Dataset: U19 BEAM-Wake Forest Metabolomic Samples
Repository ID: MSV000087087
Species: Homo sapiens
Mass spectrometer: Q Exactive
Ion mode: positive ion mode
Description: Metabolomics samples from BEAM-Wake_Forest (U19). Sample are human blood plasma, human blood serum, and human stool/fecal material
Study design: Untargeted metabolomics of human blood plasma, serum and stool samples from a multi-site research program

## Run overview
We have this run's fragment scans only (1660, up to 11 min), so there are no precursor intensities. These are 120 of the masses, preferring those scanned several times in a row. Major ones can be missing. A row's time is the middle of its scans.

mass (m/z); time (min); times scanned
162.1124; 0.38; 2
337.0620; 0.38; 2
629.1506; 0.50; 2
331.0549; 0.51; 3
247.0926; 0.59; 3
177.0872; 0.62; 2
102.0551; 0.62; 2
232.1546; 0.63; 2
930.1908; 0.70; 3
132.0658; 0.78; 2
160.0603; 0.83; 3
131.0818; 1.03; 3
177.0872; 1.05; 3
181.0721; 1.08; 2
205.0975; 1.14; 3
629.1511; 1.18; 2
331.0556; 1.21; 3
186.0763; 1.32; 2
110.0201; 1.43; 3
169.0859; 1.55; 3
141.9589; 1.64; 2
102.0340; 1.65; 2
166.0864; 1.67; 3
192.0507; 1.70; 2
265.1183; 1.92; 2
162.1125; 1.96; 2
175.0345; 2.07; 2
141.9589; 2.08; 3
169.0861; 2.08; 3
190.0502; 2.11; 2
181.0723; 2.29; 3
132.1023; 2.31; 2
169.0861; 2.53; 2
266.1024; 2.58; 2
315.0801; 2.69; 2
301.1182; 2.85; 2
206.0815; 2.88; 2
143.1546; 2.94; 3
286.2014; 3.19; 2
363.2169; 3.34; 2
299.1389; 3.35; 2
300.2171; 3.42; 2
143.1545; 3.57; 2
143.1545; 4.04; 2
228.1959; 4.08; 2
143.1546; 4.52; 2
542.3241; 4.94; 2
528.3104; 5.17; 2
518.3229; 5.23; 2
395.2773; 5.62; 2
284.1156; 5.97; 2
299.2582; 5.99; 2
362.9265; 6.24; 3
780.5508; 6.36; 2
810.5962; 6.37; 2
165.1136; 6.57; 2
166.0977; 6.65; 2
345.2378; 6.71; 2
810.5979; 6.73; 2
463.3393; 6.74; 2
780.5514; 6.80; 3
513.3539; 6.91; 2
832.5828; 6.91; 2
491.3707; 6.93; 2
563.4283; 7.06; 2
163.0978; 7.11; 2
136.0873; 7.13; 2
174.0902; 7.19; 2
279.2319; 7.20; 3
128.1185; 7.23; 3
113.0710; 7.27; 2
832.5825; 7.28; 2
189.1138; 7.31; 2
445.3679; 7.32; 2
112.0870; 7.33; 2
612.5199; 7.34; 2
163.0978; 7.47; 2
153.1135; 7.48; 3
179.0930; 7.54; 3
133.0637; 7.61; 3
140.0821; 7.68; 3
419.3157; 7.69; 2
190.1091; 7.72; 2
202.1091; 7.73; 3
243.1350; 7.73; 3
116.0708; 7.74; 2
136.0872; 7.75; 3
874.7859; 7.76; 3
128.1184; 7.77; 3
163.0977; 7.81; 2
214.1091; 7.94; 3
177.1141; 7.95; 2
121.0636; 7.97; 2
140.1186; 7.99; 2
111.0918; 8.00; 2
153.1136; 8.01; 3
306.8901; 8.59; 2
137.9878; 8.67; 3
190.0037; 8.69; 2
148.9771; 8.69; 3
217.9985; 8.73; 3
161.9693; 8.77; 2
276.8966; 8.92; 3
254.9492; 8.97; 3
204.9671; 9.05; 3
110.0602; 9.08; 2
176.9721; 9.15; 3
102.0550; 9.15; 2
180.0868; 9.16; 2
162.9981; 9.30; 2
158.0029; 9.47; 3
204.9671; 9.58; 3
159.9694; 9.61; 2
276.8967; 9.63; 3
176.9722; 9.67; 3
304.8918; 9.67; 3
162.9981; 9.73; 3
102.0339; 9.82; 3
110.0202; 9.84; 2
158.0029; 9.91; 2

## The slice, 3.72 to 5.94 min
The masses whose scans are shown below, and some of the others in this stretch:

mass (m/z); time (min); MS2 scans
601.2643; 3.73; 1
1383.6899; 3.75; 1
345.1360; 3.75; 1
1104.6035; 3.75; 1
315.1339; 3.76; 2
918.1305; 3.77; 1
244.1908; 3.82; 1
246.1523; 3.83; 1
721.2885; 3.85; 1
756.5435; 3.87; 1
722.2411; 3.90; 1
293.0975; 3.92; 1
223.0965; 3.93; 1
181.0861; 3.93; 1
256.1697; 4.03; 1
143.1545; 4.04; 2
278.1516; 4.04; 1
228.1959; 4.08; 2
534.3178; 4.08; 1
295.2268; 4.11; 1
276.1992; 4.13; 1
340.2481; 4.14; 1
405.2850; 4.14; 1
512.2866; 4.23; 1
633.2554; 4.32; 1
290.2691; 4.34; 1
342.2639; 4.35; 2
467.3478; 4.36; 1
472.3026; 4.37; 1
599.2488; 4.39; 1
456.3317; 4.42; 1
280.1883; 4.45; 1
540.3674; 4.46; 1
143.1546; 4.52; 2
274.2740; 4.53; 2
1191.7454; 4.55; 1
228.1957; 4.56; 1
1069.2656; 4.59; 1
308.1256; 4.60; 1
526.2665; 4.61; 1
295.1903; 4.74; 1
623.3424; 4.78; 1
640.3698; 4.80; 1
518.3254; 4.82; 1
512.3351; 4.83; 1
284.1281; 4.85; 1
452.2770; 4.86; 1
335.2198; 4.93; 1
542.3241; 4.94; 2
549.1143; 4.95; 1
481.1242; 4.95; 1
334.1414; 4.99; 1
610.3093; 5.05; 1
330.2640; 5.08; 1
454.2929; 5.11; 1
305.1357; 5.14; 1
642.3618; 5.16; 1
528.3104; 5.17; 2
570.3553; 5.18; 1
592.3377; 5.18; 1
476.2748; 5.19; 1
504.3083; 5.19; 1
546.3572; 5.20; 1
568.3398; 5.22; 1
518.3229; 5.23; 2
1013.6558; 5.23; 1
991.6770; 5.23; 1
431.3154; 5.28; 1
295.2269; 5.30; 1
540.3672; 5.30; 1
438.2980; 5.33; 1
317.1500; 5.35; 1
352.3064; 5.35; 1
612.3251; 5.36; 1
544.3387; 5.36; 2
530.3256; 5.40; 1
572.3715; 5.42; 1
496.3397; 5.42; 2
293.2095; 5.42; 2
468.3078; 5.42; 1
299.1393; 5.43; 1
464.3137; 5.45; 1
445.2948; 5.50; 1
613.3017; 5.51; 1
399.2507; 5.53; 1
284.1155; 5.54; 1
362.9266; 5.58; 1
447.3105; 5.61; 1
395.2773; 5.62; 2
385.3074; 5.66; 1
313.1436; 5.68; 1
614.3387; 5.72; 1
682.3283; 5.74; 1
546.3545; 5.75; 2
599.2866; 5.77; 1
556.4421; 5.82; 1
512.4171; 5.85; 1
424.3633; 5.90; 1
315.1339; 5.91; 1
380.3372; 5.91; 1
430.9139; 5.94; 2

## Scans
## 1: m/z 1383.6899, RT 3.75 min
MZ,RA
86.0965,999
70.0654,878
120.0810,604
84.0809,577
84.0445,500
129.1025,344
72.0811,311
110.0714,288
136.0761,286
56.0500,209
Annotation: Small ions: 136.0761 C8H10NO+, 129.1025 C6H13N2O+, 120.0810 C8H10N+, 110.0714 C5H8N3+, 86.0965 C5H12N+, 84.0809 C5H10N+, 84.0445 C4H6NO+, 72.0811 C4H10N+, 70.0654 C4H8N+, 56.0500 C3H6N+. Possible markers: 136.0761 (tyrosine immonium), 120.0810 (phenylalanine immonium), 110.0714 (histidine immonium).

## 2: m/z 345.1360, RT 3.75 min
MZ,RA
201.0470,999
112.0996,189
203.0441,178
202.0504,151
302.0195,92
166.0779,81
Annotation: Likely De(carboxymethoxy) cetirizine acetic acid, O=C(O)CN1CCN(C(c2ccccc2)c2ccc(Cl)cc2)CC1 (C19H21ClN2O2, [M+H]+). (p = 0.71). Likely class: Benzene and substituted derivatives. This scan alone may not settle the call.
Annotated peaks:
- 201.0470 = C13H10Cl+
Ranked candidates for C19H21ClN2O2 [M+H]+:
- De(carboxymethoxy) cetirizine acetic acid, O=C(O)CN1CCN(C(c2ccccc2)c2ccc(Cl)cc2)CC1 0.71
- not listed 0.29

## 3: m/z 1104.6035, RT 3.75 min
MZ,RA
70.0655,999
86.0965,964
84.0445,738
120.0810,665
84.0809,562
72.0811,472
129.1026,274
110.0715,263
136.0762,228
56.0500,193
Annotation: Small ions: 136.0762 C8H10NO+, 129.1026 C6H13N2O+, 120.0810 C8H10N+, 110.0715 C5H8N3+, 86.0965 C5H12N+, 84.0809 C5H10N+, 84.0445 C4H6NO+, 72.0811 C4H10N+, 70.0655 C4H8N+, 56.0500 C3H6N+. Possible markers: 136.0762 (tyrosine immonium), 120.0810 (phenylalanine immonium), 110.0715 (histidine immonium).

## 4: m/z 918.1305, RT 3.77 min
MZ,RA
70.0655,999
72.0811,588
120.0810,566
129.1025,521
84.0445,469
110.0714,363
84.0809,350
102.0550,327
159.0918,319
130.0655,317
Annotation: Small ions: 159.0918 C10H11N2+, 130.0655 C9H8N+, 129.1025 C6H13N2O+, 120.0810 C8H10N+, 110.0714 C5H8N3+, 102.0550 C4H8NO2+, 84.0809 C5H10N+, 84.0445 C4H6NO+, 72.0811 C4H10N+, 70.0655 C4H8N+. Possible markers: 159.0918 (tryptophan immonium), 130.0655 (indole methylene), 120.0810 (phenylalanine immonium).

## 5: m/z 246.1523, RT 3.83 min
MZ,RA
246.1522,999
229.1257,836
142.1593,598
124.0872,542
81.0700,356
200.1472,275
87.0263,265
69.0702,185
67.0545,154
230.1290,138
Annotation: Tentatively 2-octyl-1,3-thiazolidine-4-carboxylic acid, CCCCCCCCC1NC(C(=O)O)CS1 (C12H23NO2S, [M+H]+). (p = 0.67). Likely class: Carboxylic acids and derivatives.
Annotated peaks:
- 67.0545 = C5H7+
- 69.0702 = C5H9+
- 81.0700 = C6H9+
- 87.0263 = C4H7S+
- 142.1593 = C9H20N+
- 200.1472 = C11H22NS+
- 229.1257 = C12H21O2S+
- 246.1522 = C12H24NO2S+ precursor
Ranked candidates for C12H23NO2S [M+H]+:
- 2-octyl-1,3-thiazolidine-4-carboxylic acid, CCCCCCCCC1NC(C(=O)O)CS1 0.67
- 2-heptyl-2-methyl-1,3-thiazolidine-4-carboxylic acid, CCCCCCCC1(C)NC(C(=O)O)CS1 0.03
- not listed 0.30

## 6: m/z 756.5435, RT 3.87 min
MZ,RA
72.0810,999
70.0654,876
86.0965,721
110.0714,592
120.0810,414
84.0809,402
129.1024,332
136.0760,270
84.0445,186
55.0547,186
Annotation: Small ions: 136.0760 C8H10NO+, 129.1024 C6H13N2O+, 120.0810 C8H10N+, 110.0714 C5H8N3+, 86.0965 C5H12N+, 84.0809 C5H10N+, 84.0445 C4H6NO+, 72.0810 C4H10N+, 70.0654 C4H8N+, 55.0547 C4H7+. Possible markers: 136.0760 (tyrosine immonium), 120.0810 (phenylalanine immonium), 110.0714 (histidine immonium).

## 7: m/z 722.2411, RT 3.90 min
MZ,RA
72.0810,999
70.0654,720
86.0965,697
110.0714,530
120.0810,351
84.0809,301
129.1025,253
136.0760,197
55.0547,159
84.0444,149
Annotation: Small ions: 136.0760 C8H10NO+, 129.1025 C6H13N2O+, 120.0810 C8H10N+, 110.0714 C5H8N3+, 86.0965 C5H12N+, 84.0809 C5H10N+, 84.0444 C4H6NO+, 72.0810 C4H10N+, 70.0654 C4H8N+, 55.0547 C4H7+. Possible markers: 136.0760 (tyrosine immonium), 120.0810 (phenylalanine immonium), 110.0714 (histidine immonium).

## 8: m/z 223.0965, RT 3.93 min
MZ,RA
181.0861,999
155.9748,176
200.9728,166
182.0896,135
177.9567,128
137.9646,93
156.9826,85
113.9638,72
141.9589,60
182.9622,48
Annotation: C12H15O4+; most likely C12H14O4 as [M+H]+. No structure assigned. (p = 0.85).
Annotated peaks:
- 181.0861 = C10H13O3+
Ranked candidates:
- CMPF, CCCc1oc(CCC(=O)O)c(C(=O)O)c1C as [M+H-H2O]+ 0.10
- (5-hydroxy-4-methoxy-2-prop-1-enylphenyl) acetate, CC=Cc1cc(OC)c(O)cc1OC(C)=O as [M+H]+ 0.05
- 6-hydroxy-7-methoxy-4,4-dimethyl-3H-chromen-2-one, COc1cc2c(cc1O)C(C)(C)CC(=O)O2 as [M+H]+ 0.03
- 5,7-dimethoxy-4-methyl-3,4-dihydrochromen-2-one, COc1cc(OC)c2c(c1)OC(=O)CC2C as [M+H]+ 0.03
- not listed 0.79

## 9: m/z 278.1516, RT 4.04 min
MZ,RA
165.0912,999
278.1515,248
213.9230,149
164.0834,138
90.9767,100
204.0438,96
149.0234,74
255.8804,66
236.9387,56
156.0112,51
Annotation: Ion formula C17H21NNaO+; adduct and structure open. This ion alone may not settle the call. Much of the strong signal is not assigned to this ion.

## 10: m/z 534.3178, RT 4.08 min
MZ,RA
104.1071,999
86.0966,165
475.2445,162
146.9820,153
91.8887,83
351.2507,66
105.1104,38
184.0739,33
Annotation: Tentatively the lipid LPC 16:0;O (C24H50NO8P, [M+Na]+). (p = 0.96).
Annotated peaks:
- 86.0966 = C5H12N+
- 104.1071 = C5H14NO+
- 146.9820 = C2H5NaO4P+
- 351.2507 = C19H36NaO4+
- 475.2445 = C21H41NaO8P+

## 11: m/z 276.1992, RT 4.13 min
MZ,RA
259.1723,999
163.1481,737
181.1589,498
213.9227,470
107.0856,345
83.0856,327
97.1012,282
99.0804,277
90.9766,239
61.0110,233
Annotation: Tentative composition C14H30NO2S+. This scan alone may not settle the call. (p = 0.73).
Annotated peaks:
- 61.0110 = C2H5S+
- 83.0856 = C6H11+
- 97.1012 = C7H13+
- 99.0804 = C6H11O+
- 107.0856 = C8H11+
- 163.1481 = C12H19+
- 181.1589 = C12H21O+
- 259.1723 = C14H27O2S+

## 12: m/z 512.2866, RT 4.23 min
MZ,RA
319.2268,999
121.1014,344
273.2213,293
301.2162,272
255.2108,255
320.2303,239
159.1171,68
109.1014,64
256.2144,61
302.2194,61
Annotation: C26H42NO9+; most likely C26H38O9 as [M+NH4]+. No structure assigned. (p = 0.88).
Annotated peaks:
- 109.1014 = C8H13+
- 121.1014 = C9H13+
- 159.1171 = C12H15+
- 255.2108 = C19H27+
- 273.2213 = C19H29O+
- 301.2162 = C20H29O2+
- 319.2268 = C20H31O3+

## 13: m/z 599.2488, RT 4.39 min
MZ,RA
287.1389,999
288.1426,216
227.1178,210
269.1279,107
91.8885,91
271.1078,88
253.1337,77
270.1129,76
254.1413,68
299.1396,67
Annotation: C33H35N4O7+; most likely C33H34N4O7 as [M+H]+. No structure assigned. (p = 0.71).
Annotated peaks:
- 227.1178 = C14H15N2O+
- 253.1337 = C16H17N2O+
- 269.1279 = C16H17N2O2+
- 270.1129 = C16H16NO3+
- 271.1078 = C15H15N2O3+
- 287.1389 = C16H19N2O3+
- 299.1396 = C17H19N2O3+
Ranked candidates for C33H34N4O7 [M+H]+:
- C=CC1=C(C)C(=Cc2[nH]c(C(=O)c3[nH]c(C=C4NC(=O)C(C)=C4C=C)c(C)c3CCC(=O)O)c(CCC(=O)O)c2C)NC1=O 0.33
- not listed 0.67

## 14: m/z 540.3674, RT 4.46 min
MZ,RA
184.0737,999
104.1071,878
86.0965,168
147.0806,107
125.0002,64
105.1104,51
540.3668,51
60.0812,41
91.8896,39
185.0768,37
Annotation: C26H55NO8P+; most likely C26H54NO8P as [M+H]+. No structure assigned. (p = 0.93). Likely class: Glycerophospholipids.
Annotated peaks:
- 60.0812 = C3H10N+
- 86.0965 = C5H12N+
- 104.1071 = C5H14NO+
- 125.0002 = C2H6O4P+
- 147.0806 = C10H11O+
- 184.0737 = C5H15NO4P+
- 540.3668 = C26H55NO8P+ precursor

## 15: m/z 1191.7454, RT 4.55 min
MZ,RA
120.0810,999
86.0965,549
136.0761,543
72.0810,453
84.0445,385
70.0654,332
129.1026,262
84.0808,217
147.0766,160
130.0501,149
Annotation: Small ions: 147.0766 C5H11N2O3+, 136.0761 C8H10NO+, 130.0501 C5H8NO3+, 129.1026 C6H13N2O+, 120.0810 C8H10N+, 86.0965 C5H12N+, 84.0808 C5H10N+, 84.0445 C4H6NO+, 72.0810 C4H10N+, 70.0654 C4H8N+. Possible markers: 136.0761 (tyrosine immonium), 120.0810 (phenylalanine immonium), 86.0965 (leucine or isoleucine immonium).

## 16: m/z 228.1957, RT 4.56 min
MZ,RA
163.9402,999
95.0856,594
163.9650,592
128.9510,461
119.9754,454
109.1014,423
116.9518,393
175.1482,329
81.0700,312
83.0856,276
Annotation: Ion formula C13H26NO2+; adduct and structure open. This scan alone may not settle the call. Much of the strong signal is not assigned to this ion.

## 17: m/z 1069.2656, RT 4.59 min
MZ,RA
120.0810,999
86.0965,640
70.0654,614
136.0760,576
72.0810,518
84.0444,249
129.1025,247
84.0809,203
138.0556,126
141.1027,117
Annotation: Small ions: 141.1027 C7H13N2O+, 136.0760 C8H10NO+, 129.1025 C6H13N2O+, 120.0810 C8H10N+, 86.0965 C5H12N+, 84.0809 C5H10N+, 84.0444 C4H6NO+, 72.0810 C4H10N+, 70.0654 C4H8N+. Possible markers: 136.0760 (tyrosine immonium), 120.0810 (phenylalanine immonium), 86.0965 (leucine or isoleucine immonium).

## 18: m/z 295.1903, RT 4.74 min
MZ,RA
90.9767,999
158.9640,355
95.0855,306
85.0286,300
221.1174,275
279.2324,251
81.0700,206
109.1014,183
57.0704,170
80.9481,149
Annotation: Ion formula C17H27O4+; adduct and structure open. This scan alone may not settle the call. Much of the strong signal is not assigned to this ion.

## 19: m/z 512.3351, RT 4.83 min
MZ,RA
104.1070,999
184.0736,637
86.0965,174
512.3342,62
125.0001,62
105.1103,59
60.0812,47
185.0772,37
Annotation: Tentatively the lipid LPC 16:0;O (C24H50NO8P, [M+H]+). (p = 0.99).
Annotated peaks:
- 60.0812 = C3H10N+
- 86.0965 = C5H12N+
- 104.1070 = C5H14NO+
- 125.0001 = C2H6O4P+
- 184.0736 = C5H15NO4P+
- 512.3342 = C24H51NO8P+ precursor

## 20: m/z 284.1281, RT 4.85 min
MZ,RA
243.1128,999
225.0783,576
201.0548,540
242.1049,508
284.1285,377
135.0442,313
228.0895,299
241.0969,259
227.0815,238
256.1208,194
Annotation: C17H18NO3+; most likely C17H17NO3 as [M+H]+. No structure assigned. Much of the strong signal is not assigned to this ion.

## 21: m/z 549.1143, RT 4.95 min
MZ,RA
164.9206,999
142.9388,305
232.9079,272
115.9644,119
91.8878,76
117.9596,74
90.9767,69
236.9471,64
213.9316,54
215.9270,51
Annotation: Reads as inorganic or metal-containing ion. (p = 0.80)

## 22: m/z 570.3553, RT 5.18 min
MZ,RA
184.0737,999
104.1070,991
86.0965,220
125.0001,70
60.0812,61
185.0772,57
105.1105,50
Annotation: LPC 22:5, C30H52NO7P, [M+H]+; lysophosphatidylcholine by its class-specific fragments.
Annotated peaks:
- 60.0812 = C3H10N+
- 86.0965 = C5H12N+
- 104.1070 = C5H14NO+
- 125.0001 = C2H6O4P+
- 184.0737 = C5H15NO4P+

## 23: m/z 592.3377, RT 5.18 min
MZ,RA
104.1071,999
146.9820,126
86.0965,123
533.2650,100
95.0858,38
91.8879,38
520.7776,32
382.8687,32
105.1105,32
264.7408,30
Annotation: Elutes with scan 22, and the two masses fit one molecule, C30H52NO7P, as [M+H]+ there and [M+Na]+ here. Probably LPC 22:5, C30H52NO7P, as [M+Na]+. (p = 0.86).
Annotated peaks:
- 86.0965 = C5H12N+
- 104.1071 = C5H14NO+
- 146.9820 = C2H5NaO4P+
- 533.2650 = C27H43NaO7P+

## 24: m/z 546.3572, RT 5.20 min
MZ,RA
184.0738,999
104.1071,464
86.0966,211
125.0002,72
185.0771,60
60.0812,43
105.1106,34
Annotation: lysophosphatidylcholine; LPC 20:3; C28H52NO7P; [M+H]+. Double-bond position and branching are not determined.
Annotated peaks:
- 60.0812 = C3H10N+
- 86.0966 = C5H12N+
- 104.1071 = C5H14NO+
- 125.0002 = C2H6O4P+
- 184.0738 = C5H15NO4P+

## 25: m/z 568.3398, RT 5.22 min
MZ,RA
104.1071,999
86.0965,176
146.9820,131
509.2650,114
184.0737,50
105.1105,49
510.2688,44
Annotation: Comes out with scan 24, and together they fit one molecule, C28H52NO7P, as [M+H]+ there and [M+Na]+ here. Tentatively the lipid LPC 20:3 (C28H52NO7P, [M+Na]+). (p = 0.63).
Annotated peaks:
- 86.0965 = C5H12N+
- 104.1071 = C5H14NO+
- 146.9820 = C2H5NaO4P+
- 509.2650 = C25H43NaO7P+

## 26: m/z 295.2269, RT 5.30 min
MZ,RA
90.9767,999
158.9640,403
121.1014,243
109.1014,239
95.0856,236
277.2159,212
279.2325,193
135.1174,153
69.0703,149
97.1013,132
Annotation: C18H31O3+; most likely C18H30O3 as [M+H]+. No structure assigned. (p = 0.76).
Annotated peaks:
- 69.0703 = C5H9+
- 95.0856 = C7H11+
- 97.1013 = C7H13+
- 109.1014 = C8H13+
- 121.1014 = C9H13+
- 135.1174 = C10H15+
- 277.2159 = C18H29O2+

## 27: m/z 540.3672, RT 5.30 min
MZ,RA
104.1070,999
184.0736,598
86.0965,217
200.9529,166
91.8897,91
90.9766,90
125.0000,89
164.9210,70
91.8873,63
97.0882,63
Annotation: C26H55NO8P+; most likely C26H54NO8P as [M+H]+. No structure assigned. (p = 0.91). Likely class: Glycerophospholipids.
Annotated peaks:
- 86.0965 = C5H12N+
- 104.1070 = C5H14NO+
- 125.0000 = C2H6O4P+
- 184.0736 = C5H15NO4P+

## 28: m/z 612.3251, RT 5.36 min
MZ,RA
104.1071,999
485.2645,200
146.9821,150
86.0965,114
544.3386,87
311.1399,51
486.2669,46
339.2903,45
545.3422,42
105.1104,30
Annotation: Small ions: 104.1071 C5H14NO+, 86.0965 C5H12N+. Possible markers: 104.1071 (choline).

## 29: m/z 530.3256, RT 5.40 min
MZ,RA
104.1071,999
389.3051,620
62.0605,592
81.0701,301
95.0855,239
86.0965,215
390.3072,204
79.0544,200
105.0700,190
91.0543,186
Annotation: Tentatively the lipid LPE 22:4 (C27H48NO7P, [M+H]+). (p = 0.57).
Annotated peaks:
- 62.0605 = C2H8NO+
- 79.0544 = C6H7+
- 81.0701 = C6H9+
- 86.0965 = C5H12N+
- 91.0543 = C7H7+
- 95.0855 = C7H11+
- 104.1071 = C5H14NO+
- 105.0700 = C8H9+
- 389.3051 = C25H41O3+

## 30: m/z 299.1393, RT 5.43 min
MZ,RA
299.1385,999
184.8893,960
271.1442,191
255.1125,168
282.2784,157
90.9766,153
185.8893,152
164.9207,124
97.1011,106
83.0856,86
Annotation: Tentative composition C17H19N2O3+. This spectrum alone may not be enough to confirm it. Much of the strong signal is not assigned to this ion.

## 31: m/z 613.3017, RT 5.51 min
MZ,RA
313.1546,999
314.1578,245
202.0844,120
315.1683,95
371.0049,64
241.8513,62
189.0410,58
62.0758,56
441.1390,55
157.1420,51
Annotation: C35H41N4O6+; most likely C35H40N4O6 as [M+H]+. No structure assigned. (p = 0.80). Likely class: Tetrapyrroles and derivatives.
Annotated peaks:
- 189.0410 = C8H5N4O2+
- 313.1546 = C18H21N2O3+
Ranked candidates for C35H40N4O6 [M+H]+:
- C=CC1=C(C)C(=Cc2[nH]c(Cc3[nH]c(C=C4NC(=O)C(C)=C4C=C)c(C)c3CCC(=O)OC)c(CCC(=O)OC)c2C)NC1=O 0.48
- C=CC1=C(C)C(=O)NC1=Cc1[nH]c(Cc2[nH]c(C=C3NC(=O)C(C)=C3C=C)c(C)c2CC(C)C(=O)O)c(CC(C)C(=O)O)c1C 0.04
- not listed 0.48

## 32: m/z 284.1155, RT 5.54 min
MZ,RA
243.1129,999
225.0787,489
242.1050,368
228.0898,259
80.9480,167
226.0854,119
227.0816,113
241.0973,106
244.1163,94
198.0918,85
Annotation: Neutral losses: C2H2O to 242.1050.

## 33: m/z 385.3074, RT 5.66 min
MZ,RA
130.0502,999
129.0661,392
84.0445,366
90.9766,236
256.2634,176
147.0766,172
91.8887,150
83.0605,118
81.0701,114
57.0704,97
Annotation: Likely Gln-C16:0, CCCCCCCCCCCCCCCC(=O)NC(CCC(N)=O)C(=O)O or a close isomer (C21H40N2O4, [M+H]+). (p = 0.86). Likely class: Carboxylic acids and derivatives.
Annotated peaks:
- 57.0704 = C4H9+
- 81.0701 = C6H9+
- 83.0605 = C4H7N2+
- 84.0445 = C4H6NO+
- 129.0661 = C5H9N2O2+
- 130.0502 = C5H8NO3+
- 147.0766 = C5H11N2O3+
- 256.2634 = C16H34NO+

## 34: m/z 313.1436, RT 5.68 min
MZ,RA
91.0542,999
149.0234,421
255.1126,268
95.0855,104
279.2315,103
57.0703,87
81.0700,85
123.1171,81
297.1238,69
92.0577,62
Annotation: [M+H]+ of C19H20O4; a weak lead is Benzyl butyl phthalate, CCCCOC(=O)c1ccccc1C(=O)OCc1ccccc1 or something close to it. (p = 0.70). Likely class: Benzene and substituted derivatives.
Annotated peaks:
- 57.0703 = C4H9+
- 81.0700 = C6H9+
- 91.0542 = C7H7+
- 95.0855 = C7H11+
- 123.1171 = C9H15+
- 149.0234 = C8H5O3+

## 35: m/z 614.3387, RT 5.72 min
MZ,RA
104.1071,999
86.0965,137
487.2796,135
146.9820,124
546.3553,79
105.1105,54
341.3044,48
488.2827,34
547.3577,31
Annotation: Small ions: 104.1071 C5H14NO+, 86.0965 C5H12N+. Possible markers: 104.1071 (choline).

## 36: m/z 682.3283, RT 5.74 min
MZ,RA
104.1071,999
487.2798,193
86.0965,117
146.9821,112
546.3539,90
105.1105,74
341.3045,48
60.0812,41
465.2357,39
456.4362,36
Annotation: Small ions: 104.1071 C5H14NO+, 86.0965 C5H12N+. Possible markers: 104.1071 (choline).

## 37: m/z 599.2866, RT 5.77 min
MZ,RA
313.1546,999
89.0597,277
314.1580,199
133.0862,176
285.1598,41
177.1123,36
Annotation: [M+H]+ of C34H38N4O6; a weak lead is C=CC1=C(C)C(=Cc2[nH]c(Cc3[nH]c(C=C4NC(=O)C(C)=C4C=C)c(C)c3CCC(=O)O)c(CCC(=O)OC)c2C)NC1=O or something close to it. (p = 0.52). Likely class: Tetrapyrroles and derivatives.
Annotated peaks:
- 285.1598 = C17H21N2O2+
- 313.1546 = C18H21N2O3+
Ranked candidates for C34H38N4O6 [M+H]+:
- C=CC1=C(C)C(=Cc2[nH]c(Cc3[nH]c(C=C4NC(=O)C(C)=C4C=C)c(C)c3CCC(=O)O)c(CCC(=O)OC)c2C)NC1=O 0.16
- C=CC1=C(C)C(=O)NC1=Cc1[nH]c(C(C)c2[nH]c(C=C3NC(=O)C(C)=C3C=C)c(C)c2CCC(=O)O)c(CCC(=O)O)c1C 0.08
- C=CC1=C(C)C(=Cc2[nH]c(Cc3[nH]c(C=C4NC(=O)C(C)=C4C=C)c(C)c3CCC(=O)OC)c(CCC(=O)O)c2C)NC1=O 0.06
- C=CC1=C(C)C(=O)NC1=Cc1[nH]c(Cc2[nH]c(C=C3NC(=O)C(C)=C3C=C)c(C)c2CCC(=O)OC)c(CCC(=O)O)c1C 0.05
- C=CC1=C(C)C(=Cc2[nH]c(C(C)c3[nH]c(C=C4NC(=O)C(C)=C4C=C)c(C)c3CCC(=O)O)c(CCC(=O)O)c2C)NC1=O (in silico) 0.04
- not listed 0.61

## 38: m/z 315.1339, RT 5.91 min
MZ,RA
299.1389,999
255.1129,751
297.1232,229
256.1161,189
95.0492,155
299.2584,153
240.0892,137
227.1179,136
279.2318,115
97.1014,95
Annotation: Ion formula C17H19N2O4+; adduct and structure open.

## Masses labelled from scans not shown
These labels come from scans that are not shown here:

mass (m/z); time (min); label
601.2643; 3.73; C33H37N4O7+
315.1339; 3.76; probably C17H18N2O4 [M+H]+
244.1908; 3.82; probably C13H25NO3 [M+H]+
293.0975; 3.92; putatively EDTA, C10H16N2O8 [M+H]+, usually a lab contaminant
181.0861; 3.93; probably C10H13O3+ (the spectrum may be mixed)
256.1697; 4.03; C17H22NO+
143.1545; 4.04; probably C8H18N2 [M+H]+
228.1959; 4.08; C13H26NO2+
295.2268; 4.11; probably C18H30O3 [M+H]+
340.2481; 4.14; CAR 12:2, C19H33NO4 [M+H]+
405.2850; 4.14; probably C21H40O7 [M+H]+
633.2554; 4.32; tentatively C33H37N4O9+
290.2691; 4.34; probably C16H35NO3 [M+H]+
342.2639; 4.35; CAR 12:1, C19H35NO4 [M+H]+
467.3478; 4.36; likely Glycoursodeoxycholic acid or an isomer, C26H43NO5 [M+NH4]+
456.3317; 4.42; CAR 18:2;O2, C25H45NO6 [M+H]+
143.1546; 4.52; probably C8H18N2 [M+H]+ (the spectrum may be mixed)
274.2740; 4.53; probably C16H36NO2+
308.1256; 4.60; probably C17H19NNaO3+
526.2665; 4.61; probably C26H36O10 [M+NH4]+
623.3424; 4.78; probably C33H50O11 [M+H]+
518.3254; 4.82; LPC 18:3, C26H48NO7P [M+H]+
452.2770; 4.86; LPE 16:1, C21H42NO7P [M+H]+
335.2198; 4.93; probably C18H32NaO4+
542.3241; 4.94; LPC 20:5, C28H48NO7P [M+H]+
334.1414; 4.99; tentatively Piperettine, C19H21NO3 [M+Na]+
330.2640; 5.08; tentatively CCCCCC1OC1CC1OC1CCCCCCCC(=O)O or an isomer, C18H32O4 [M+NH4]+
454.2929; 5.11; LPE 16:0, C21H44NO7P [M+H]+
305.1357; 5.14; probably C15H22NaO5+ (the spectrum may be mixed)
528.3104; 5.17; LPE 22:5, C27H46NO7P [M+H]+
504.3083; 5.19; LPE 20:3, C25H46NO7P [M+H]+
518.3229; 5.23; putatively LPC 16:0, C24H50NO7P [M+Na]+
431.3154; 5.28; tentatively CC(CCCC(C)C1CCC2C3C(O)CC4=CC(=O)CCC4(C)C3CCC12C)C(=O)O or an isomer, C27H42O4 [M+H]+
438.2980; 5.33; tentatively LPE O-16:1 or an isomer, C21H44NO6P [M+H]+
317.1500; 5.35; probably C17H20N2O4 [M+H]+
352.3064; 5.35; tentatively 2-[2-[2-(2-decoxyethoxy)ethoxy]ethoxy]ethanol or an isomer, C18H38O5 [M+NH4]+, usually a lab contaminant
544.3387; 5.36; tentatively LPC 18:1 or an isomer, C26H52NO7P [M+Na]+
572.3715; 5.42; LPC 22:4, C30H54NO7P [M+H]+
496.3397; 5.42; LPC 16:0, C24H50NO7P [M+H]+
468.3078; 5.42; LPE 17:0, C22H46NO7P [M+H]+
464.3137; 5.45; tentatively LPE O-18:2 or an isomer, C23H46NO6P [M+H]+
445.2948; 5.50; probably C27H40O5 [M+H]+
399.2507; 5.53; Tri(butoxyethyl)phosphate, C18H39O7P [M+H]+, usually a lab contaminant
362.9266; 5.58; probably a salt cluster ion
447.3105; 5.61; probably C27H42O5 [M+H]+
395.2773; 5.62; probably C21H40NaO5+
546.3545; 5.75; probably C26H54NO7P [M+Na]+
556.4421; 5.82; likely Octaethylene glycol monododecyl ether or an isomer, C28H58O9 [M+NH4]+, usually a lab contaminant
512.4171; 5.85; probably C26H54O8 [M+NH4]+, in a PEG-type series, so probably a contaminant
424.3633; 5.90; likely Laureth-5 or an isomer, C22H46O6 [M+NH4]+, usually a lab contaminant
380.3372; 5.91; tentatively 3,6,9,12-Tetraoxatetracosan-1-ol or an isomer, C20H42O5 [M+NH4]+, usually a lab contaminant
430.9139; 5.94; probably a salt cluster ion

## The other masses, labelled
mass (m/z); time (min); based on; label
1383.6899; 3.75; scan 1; unlabelled
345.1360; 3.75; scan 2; likely De(carboxymethoxy) cetirizine acetic acid, C19H21ClN2O2 [M+H]+
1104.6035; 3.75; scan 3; unlabelled
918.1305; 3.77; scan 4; unlabelled
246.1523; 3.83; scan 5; tentatively 2-octyl-1,3-thiazolidine-4-carboxylic acid, C12H23NO2S [M+H]+
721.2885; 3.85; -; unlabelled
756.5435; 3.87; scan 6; unlabelled
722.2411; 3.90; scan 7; unlabelled
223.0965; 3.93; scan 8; probably C12H14O4 [M+H]+
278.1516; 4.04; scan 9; probably C17H21NNaO+ (the spectrum may be mixed)
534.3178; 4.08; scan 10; tentatively LPC 16:0;O, C24H50NO8P [M+Na]+
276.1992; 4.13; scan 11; tentatively C14H30NO2S+
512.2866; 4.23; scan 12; probably C26H38O9 [M+NH4]+
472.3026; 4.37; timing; probably [M+Na]+ of the molecule that gives 467.3478 (likely Glycoursodeoxycholic acid or an isomer)
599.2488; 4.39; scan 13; probably C33H34N4O7 [M+H]+
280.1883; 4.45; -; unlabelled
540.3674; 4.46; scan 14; probably C26H54NO8P [M+H]+
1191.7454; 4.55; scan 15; unlabelled
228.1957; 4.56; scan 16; probably C13H26NO2+ (the spectrum may be mixed)
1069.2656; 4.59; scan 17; unlabelled
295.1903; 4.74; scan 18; probably C17H27O4+ (the spectrum may be mixed)
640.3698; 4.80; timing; probably [M+NH4]+ of the molecule that gives 623.3424 (C33H50O11)
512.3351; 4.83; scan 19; tentatively LPC 16:0;O, C24H50NO8P [M+H]+
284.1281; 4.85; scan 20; probably C17H17NO3 [M+H]+ (the spectrum may be mixed)
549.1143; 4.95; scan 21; probably an inorganic or metal-containing ion
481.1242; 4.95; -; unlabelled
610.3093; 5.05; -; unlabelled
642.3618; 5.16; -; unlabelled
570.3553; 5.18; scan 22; LPC 22:5, C30H52NO7P [M+H]+
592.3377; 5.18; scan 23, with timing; probably [M+Na]+ of the molecule that gives 570.3553 (LPC 22:5)
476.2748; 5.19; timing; probably [M+Na]+ of the molecule that gives 454.2929 (LPE 16:0)
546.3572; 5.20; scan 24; LPC 20:3, C28H52NO7P [M+H]+
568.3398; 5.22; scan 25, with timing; probably [M+Na]+ of the molecule that gives 546.3572 (LPC 20:3)
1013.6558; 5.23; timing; probably [2M+Na]+ of the molecule that gives 518.3229 (putatively LPC 16:0)
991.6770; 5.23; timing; probably [2M+H]+ of the molecule that gives 518.3229 (putatively LPC 16:0)
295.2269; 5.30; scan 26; probably C18H30O3 [M+H]+
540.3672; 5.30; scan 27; probably C26H54NO8P [M+H]+
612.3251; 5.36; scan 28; unlabelled
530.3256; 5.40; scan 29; tentatively LPE 22:4, C27H48NO7P [M+H]+
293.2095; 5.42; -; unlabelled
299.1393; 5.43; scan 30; tentatively C17H19N2O3+ (the spectrum may be mixed)
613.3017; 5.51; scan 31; probably C35H40N4O6 [M+H]+
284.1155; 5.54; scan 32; unlabelled
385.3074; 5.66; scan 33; likely Gln-C16:0 or an isomer, C21H40N2O4 [M+H]+
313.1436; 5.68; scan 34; tentatively Benzyl butyl phthalate or an isomer, C19H20O4 [M+H]+, usually a lab contaminant
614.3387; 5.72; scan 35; unlabelled
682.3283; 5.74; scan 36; unlabelled
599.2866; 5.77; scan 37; tentatively C=CC1=C(C)C(=Cc2[nH]c(Cc3[nH]c(C=C4NC(=O)C(C)=C4C=C)c(C)c3CCC(=O)O)c(CCC(=O)OC)c2C)NC1=O or an isomer, C34H38N4O6 [M+H]+
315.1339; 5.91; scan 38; probably C17H19N2O4+

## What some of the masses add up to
- At 4.36 min, 2 masses probably come from one molecule, likely Glycoursodeoxycholic acid or an isomer (C26H43NO5): 467.3478 [M+NH4]+ and 472.3026 [M+Na]+.
- At 4.78 min, 2 masses probably come from one molecule, C33H50O11: 623.3424 [M+H]+ and 640.3698 [M+NH4]+.
- At 5.11 min, 2 masses probably come from one molecule, LPE 16:0 (C21H44NO7P): 454.2929 [M+H]+ and 476.2748 [M+Na]+.
- At 5.18 min, 2 masses probably come from one molecule, LPC 22:5 (C30H52NO7P): 570.3553 [M+H]+ and 592.3377 [M+Na]+.
- At 5.20 min, 2 masses probably come from one molecule, LPC 20:3 (C28H52NO7P): 546.3572 [M+H]+ and 568.3398 [M+Na]+.
- At 5.23 min, 3 masses probably come from one molecule, putatively LPC 16:0 (C24H50NO7P): 518.3229 [M+Na]+, 991.6770 [2M+H]+ and 1013.6558 [2M+Na]+.